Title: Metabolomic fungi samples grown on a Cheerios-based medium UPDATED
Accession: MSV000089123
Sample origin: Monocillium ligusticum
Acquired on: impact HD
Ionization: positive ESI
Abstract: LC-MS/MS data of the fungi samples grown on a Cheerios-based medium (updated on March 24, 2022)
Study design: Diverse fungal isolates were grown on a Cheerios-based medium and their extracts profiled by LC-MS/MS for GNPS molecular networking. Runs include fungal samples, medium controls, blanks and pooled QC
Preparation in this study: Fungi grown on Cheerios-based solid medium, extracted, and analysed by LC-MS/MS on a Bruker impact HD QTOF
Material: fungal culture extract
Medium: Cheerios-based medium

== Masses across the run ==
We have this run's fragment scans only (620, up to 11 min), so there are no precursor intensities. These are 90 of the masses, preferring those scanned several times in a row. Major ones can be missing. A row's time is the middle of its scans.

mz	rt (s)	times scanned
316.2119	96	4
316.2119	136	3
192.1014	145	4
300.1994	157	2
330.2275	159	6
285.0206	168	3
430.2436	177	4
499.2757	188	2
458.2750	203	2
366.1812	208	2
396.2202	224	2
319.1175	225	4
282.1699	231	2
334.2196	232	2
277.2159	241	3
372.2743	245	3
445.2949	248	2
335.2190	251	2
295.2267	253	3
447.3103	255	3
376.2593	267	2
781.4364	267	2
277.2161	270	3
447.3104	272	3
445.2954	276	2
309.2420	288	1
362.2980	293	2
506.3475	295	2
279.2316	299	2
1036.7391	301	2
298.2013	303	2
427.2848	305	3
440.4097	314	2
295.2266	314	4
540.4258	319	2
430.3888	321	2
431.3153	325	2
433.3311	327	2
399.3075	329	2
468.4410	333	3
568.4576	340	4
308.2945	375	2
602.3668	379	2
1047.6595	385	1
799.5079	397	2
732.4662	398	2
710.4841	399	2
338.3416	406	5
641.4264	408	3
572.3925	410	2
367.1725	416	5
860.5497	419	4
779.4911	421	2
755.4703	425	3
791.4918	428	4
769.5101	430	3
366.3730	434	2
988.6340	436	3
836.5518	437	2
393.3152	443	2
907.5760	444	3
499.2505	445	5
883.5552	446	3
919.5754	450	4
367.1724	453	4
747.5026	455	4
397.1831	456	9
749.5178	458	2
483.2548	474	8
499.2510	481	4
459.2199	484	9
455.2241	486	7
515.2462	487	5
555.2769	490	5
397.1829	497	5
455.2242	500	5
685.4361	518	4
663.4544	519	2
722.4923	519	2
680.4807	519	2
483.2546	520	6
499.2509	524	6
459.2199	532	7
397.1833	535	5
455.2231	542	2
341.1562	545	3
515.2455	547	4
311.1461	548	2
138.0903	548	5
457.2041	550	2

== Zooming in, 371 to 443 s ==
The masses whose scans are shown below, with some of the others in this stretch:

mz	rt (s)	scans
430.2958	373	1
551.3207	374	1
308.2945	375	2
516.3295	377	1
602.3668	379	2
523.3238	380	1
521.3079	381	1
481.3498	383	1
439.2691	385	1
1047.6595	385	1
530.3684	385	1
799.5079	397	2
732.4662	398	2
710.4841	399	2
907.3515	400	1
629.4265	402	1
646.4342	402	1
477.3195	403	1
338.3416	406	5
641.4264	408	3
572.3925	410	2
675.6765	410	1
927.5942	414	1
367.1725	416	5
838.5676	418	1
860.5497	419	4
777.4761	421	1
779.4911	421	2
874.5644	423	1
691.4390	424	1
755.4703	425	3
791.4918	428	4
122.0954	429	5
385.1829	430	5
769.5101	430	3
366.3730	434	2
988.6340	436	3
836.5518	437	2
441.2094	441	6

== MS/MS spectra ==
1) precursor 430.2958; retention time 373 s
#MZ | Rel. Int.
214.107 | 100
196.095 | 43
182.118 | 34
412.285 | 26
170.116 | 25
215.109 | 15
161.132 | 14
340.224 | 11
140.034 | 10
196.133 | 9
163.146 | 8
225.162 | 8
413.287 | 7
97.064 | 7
Level 3: C26H39NO4 | [M+H]+ | CCC(C)c1c(O)c(C(=O)C2C3C(C)CC(C)CC3C=CC2C2(C)OC2C)c(O)n1C or isomer.
Fragment ions:
- 340.224: C22H30NO2+ (C4H10O2 lost)
- 225.162: C17H21+
- 214.107: C10H16NO4+
- 196.133: C11H18NO2+
- 196.095: C10H14NO3+
- 182.118: C10H16NO2+
- 170.116: C9H16NO2+
- 163.146: C12H19+
- 161.132: C12H17+
- 140.034: C6H6NO3+
- 97.064: C6H9O+

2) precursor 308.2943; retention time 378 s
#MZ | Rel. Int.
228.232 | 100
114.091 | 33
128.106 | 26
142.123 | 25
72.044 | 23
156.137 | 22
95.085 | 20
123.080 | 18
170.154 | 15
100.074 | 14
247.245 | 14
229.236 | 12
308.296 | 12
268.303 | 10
The ion is C20H38NO+.
Fragment ions:
- 308.296: C20H38NO+ precursor
- 228.232: C14H30NO+ (C6H8 lost)
- 170.154: C10H20NO+ (C10H18 lost)
- 156.137: C9H18NO+ (C11H20 lost)
- 142.123: C8H16NO+ (C12H22 lost)
- 128.106: C7H14NO+ (C13H24 lost)
- 114.091: C6H12NO+ (C14H26 lost)
- 95.085: C7H11+
- 72.044: C3H6NO+

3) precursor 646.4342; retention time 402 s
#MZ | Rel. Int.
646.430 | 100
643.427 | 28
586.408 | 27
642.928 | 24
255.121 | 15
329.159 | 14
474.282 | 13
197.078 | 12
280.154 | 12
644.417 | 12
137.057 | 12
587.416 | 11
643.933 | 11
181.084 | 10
Precursor loses C2H4O2 to 586.408.

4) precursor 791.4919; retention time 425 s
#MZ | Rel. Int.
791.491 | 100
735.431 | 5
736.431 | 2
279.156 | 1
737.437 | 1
Tentative composition C42H72NaO12+. A better scan would help confirm this.

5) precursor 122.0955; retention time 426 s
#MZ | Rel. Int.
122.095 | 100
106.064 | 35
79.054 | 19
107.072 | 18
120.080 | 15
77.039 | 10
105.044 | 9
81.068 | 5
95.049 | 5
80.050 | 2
Likely formula C8H11N ([M+H]+, ion C8H12N+).
Fragment ions:
- 122.095: C8H12N+ precursor
- 107.072: C7H9N+•
- 106.064: C7H8N+ (CH4 lost)
- 80.050: C5H6N+ (C3H6 lost)
- 79.054: C6H7+ (C2H5N lost)
- 77.039: C6H5+ (C2H7N lost)
Chance of each structure for C8H11N [M+H]+:
- 2,4,6-Trimethylpyridine, Cc1cc(C)nc(C)c1, p=21%
- 3,5-Xylidine, Cc1cc(C)cc(N)c1, p=4%
- 2,3-Xylidine, Cc1cccc(N)c1C, p=3%
- 2,4-Dimethylaniline, Cc1ccc(N)c(C)c1, p=3%
- something else, p=69%

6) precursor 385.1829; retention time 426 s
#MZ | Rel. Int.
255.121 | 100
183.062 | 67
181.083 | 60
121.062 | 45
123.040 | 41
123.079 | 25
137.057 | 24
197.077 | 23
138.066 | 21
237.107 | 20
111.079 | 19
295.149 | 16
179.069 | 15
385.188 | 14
Formula candidates: C15H25N6O6+ 0.13. By mass alone: 138.066 C6H8N3O+.

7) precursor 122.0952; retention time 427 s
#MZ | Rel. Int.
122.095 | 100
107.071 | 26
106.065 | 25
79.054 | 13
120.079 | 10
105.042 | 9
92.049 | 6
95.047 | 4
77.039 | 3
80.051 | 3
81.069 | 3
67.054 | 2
Likely formula C8H11N ([M+H]+, ion C8H12N+).
Fragment ions:
- 122.095: C8H12N+ precursor
- 107.071: C7H9N+•
- 106.065: C7H8N+ (CH4 lost)
- 92.049: C6H6N+ (C2H6 lost)
- 81.069: C6H9+ (C2H3N lost)
- 79.054: C6H7+ (C2H5N lost)
- 77.039: C6H5+ (C2H7N lost)
- 67.054: C5H7+ (C3H5N lost)
Chance of each structure for C8H11N [M+H]+:
- 2,4,6-Trimethylpyridine, Cc1cc(C)nc(C)c1, p=21%
- 3,5-Xylidine, Cc1cc(C)cc(N)c1, p=4%
- 2,3-Xylidine, Cc1cccc(N)c1C, p=3%
- 2,4-Dimethylaniline, Cc1ccc(N)c(C)c1, p=3%
- something else, p=69%

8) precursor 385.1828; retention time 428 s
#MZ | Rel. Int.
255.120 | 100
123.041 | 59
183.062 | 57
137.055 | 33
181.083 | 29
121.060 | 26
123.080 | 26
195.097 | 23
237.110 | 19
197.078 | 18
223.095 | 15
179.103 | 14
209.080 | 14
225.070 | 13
Tentative composition C17H30NaO8+.
Fragment ions:
- 255.120: C13H19O5+
- 237.110: C11H18NaO4+ (C6H12O4 lost)
- 209.080: C11H13O4+
- 197.078: C8H14NaO4+ (C9H16O4 lost)
- 183.062: C7H12NaO4+
- 181.083: C8H14NaO3+
- 179.103: C9H16NaO2+

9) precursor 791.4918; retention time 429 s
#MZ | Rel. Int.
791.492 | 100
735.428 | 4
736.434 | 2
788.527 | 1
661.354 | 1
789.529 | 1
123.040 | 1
Tentative composition C42H72NaO12+. A better scan would help confirm this.
Fragment ions:
- 791.492: C42H72NaO12+ precursor
- 735.428: C38H64NaO12+ (C4H8 lost)
- 661.354: C34H54NaO11+ (C8H18O lost)

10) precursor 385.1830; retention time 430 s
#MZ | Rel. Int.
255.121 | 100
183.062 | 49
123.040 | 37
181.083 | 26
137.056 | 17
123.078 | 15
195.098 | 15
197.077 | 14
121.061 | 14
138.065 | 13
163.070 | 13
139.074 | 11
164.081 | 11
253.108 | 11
Tentative composition C17H30NaO8+.
Fragment ions:
- 255.121: C13H19O5+
- 197.077: C8H14NaO4+ (C9H16O4 lost)
- 195.098: C9H16NaO3+ (C8H14O5 lost)
- 183.062: C7H12NaO4+
- 181.083: C8H14NaO3+
- 139.074: C8H11O2+
- 137.056: C6H10NaO2+
- 121.061: C6H10NaO+

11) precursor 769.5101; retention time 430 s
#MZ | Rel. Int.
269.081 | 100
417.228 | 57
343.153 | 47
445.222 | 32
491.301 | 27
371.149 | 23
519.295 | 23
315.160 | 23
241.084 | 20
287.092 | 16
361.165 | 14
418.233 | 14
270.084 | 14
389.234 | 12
Tentative composition C42H73O12+. Another ion of the same compound would help confirm this.

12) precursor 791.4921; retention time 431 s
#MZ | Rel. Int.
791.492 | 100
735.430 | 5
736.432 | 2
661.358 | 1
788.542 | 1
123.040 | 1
Tentative composition C42H72NaO12+. A better scan would help confirm this.

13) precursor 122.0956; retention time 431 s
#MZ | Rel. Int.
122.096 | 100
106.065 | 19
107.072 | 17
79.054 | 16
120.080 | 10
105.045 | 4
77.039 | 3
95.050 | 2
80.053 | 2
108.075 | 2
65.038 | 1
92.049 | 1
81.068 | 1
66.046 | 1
Likely formula C8H11N ([M+H]+, ion C8H12N+).
Fragment ions:
- 122.096: C8H12N+ precursor
- 107.072: C7H9N+•
- 106.065: C7H8N+ (CH4 lost)
- 92.049: C6H6N+ (C2H6 lost)
- 79.054: C6H7+ (C2H5N lost)
- 65.038: C5H5+ (C3H7N lost)
Chance of each structure for C8H11N [M+H]+:
- 2,4,6-Trimethylpyridine, Cc1cc(C)nc(C)c1, p=21%
- 3,5-Xylidine, Cc1cc(C)cc(N)c1, p=4%
- 2,3-Xylidine, Cc1cccc(N)c1C, p=3%
- 2,4-Dimethylaniline, Cc1ccc(N)c(C)c1, p=3%
- something else, p=69%

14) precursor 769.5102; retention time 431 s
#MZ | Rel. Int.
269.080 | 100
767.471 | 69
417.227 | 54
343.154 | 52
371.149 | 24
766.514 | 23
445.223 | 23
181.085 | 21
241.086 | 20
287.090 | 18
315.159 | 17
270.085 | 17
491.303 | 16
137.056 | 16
Tentative composition C42H73O12+. Another ion of the same compound would help confirm this.
Fragment ions:
- 417.227: C24H33O6+
- 371.149: C21H23O6+
- 343.154: C20H23O5+
- 315.159: C19H23O4+
- 287.090: C16H15O5+
- 269.080: C16H13O4+
- 241.086: C15H13O3+
- 181.085: C10H13O3+

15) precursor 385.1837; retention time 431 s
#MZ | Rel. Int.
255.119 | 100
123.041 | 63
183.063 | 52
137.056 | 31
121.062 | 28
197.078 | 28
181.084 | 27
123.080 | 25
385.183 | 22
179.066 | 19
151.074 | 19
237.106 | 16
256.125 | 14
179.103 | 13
No annotation.

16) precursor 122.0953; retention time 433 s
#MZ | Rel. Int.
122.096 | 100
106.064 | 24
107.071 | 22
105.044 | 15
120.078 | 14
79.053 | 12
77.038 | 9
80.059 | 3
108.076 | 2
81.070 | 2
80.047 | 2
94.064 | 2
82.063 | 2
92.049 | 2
Precursor loses C2H7N to 77.038. By mass alone: 106.064 C7H8N+, 94.064 C6H8N+, 92.049 C6H6N+, 81.070 C6H9+, 79.053 C6H7+, 77.038 C6H5+.

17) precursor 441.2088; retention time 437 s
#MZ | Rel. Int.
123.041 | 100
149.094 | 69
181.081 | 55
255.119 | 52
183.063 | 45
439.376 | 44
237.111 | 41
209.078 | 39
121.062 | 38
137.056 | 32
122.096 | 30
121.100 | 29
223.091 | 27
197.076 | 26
Likely formula C20H34O9 ([M+Na]+, ion C20H34NaO9+). A better scan would help confirm this.
Fragment ions:
- 255.119: C11H20NaO5+ (C9H14O4 lost)
- 237.111: C13H17O4+
- 209.078: C9H14NaO4+
- 183.063: C7H12NaO4+
- 137.056: C6H10NaO2+
- 121.100: C9H13+
- 121.062: C6H10NaO+

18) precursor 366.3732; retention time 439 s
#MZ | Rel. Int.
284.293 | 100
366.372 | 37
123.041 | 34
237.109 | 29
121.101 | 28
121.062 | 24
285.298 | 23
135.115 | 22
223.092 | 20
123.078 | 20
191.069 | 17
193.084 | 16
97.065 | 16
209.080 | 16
Tentative composition C24H48NO+.

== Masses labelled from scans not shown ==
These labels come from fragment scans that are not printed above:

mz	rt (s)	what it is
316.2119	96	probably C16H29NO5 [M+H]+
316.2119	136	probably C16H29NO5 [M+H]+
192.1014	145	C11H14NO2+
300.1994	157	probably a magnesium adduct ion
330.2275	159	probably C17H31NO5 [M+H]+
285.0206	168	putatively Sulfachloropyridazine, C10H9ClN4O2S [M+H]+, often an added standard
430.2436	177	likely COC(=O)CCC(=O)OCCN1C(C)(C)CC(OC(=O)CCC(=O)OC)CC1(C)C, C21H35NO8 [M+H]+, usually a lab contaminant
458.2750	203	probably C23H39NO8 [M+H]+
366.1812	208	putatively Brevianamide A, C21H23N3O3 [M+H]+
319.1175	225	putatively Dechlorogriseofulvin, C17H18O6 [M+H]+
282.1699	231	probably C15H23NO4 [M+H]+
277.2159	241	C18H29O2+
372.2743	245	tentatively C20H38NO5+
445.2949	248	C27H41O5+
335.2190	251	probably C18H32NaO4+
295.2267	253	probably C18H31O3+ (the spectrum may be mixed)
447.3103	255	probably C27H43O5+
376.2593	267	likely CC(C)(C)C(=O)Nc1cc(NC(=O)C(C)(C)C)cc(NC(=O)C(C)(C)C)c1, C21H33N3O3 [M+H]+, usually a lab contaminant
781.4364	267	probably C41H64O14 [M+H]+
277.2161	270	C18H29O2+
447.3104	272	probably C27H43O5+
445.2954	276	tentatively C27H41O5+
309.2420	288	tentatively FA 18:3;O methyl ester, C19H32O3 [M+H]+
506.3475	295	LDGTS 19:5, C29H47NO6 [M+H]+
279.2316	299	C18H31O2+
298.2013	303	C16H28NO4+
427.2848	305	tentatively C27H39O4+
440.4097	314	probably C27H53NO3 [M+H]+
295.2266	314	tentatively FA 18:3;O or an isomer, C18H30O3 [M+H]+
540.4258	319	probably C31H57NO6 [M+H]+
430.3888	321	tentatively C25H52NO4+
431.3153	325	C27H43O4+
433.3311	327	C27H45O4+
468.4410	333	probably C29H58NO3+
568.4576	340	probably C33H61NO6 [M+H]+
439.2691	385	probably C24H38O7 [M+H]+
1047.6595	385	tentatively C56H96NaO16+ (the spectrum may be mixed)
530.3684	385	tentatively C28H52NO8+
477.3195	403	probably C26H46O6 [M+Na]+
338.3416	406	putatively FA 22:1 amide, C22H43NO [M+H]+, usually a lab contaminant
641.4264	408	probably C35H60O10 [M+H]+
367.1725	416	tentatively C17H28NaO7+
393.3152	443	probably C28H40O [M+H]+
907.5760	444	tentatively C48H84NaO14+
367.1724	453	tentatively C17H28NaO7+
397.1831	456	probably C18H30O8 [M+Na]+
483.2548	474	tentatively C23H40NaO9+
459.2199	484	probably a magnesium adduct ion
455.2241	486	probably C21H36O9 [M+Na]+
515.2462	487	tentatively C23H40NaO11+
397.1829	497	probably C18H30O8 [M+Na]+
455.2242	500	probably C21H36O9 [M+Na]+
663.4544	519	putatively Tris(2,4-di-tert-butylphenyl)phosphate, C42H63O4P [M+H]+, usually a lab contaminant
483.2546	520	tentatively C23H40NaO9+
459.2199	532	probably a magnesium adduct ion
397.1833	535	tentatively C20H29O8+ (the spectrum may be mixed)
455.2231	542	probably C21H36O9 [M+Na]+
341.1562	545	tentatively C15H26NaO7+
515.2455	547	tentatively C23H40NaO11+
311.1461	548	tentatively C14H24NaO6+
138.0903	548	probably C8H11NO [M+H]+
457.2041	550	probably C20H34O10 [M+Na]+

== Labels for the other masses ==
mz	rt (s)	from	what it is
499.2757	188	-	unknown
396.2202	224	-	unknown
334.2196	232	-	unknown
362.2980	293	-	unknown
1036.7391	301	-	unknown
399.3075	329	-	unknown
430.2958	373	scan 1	tentatively CCC(C)c1c(O)c(C(=O)C2C3C(C)CC(C)CC3C=CC2C2(C)OC2C)c(O)n1C or an isomer, C26H39NO4 [M+H]+
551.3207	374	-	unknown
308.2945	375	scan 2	C20H38NO+
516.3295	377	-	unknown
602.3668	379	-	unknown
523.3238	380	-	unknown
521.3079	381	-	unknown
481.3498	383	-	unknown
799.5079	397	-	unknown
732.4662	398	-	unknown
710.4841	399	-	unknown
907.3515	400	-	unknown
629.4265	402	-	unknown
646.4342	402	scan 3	unknown
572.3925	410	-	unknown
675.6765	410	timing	probably [2M+H]+ of the molecule that gives 338.3416 (putatively FA 22:1 amide), usually a lab contaminant
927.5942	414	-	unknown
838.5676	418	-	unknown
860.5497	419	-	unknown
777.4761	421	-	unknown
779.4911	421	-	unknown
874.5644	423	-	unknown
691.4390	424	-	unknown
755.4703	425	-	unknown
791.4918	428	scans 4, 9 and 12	tentatively C42H72NaO12+
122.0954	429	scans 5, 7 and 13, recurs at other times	probably C8H11N [M+H]+ (perhaps background, or a peak's tail)
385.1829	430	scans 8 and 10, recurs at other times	tentatively C17H30NaO8+ (perhaps background, or a peak's tail)
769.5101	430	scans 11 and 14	tentatively C42H73O12+
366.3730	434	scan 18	tentatively C24H48NO+
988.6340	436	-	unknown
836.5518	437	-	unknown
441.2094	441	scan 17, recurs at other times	probably C20H34O9 [M+Na]+ (perhaps background, or a peak's tail)
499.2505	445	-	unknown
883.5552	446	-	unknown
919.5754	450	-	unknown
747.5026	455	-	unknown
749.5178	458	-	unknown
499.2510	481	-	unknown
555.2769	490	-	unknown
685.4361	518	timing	probably [M+Na]+ of the molecule that gives 663.4544 (putatively Tris(2,4-di-tert-butylphenyl)phosphate), usually a lab contaminant
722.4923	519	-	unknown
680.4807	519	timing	probably [M+NH4]+ of the molecule that gives 663.4544 (putatively Tris(2,4-di-tert-butylphenyl)phosphate), usually a lab contaminant
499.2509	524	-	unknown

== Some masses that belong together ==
- At 406 s, 2 masses probably come from one molecule, putatively FA 22:1 amide (C22H43NO), usually a lab contaminant: 338.3416 [M+H]+ and 675.6765 [2M+H]+.
- At 519 s, 3 masses probably come from one molecule, putatively Tris(2,4-di-tert-butylphenyl)phosphate (C42H63O4P), usually a lab contaminant: 663.4544 [M+H]+, 685.4361 [M+Na]+ and 680.4807 [M+NH4]+.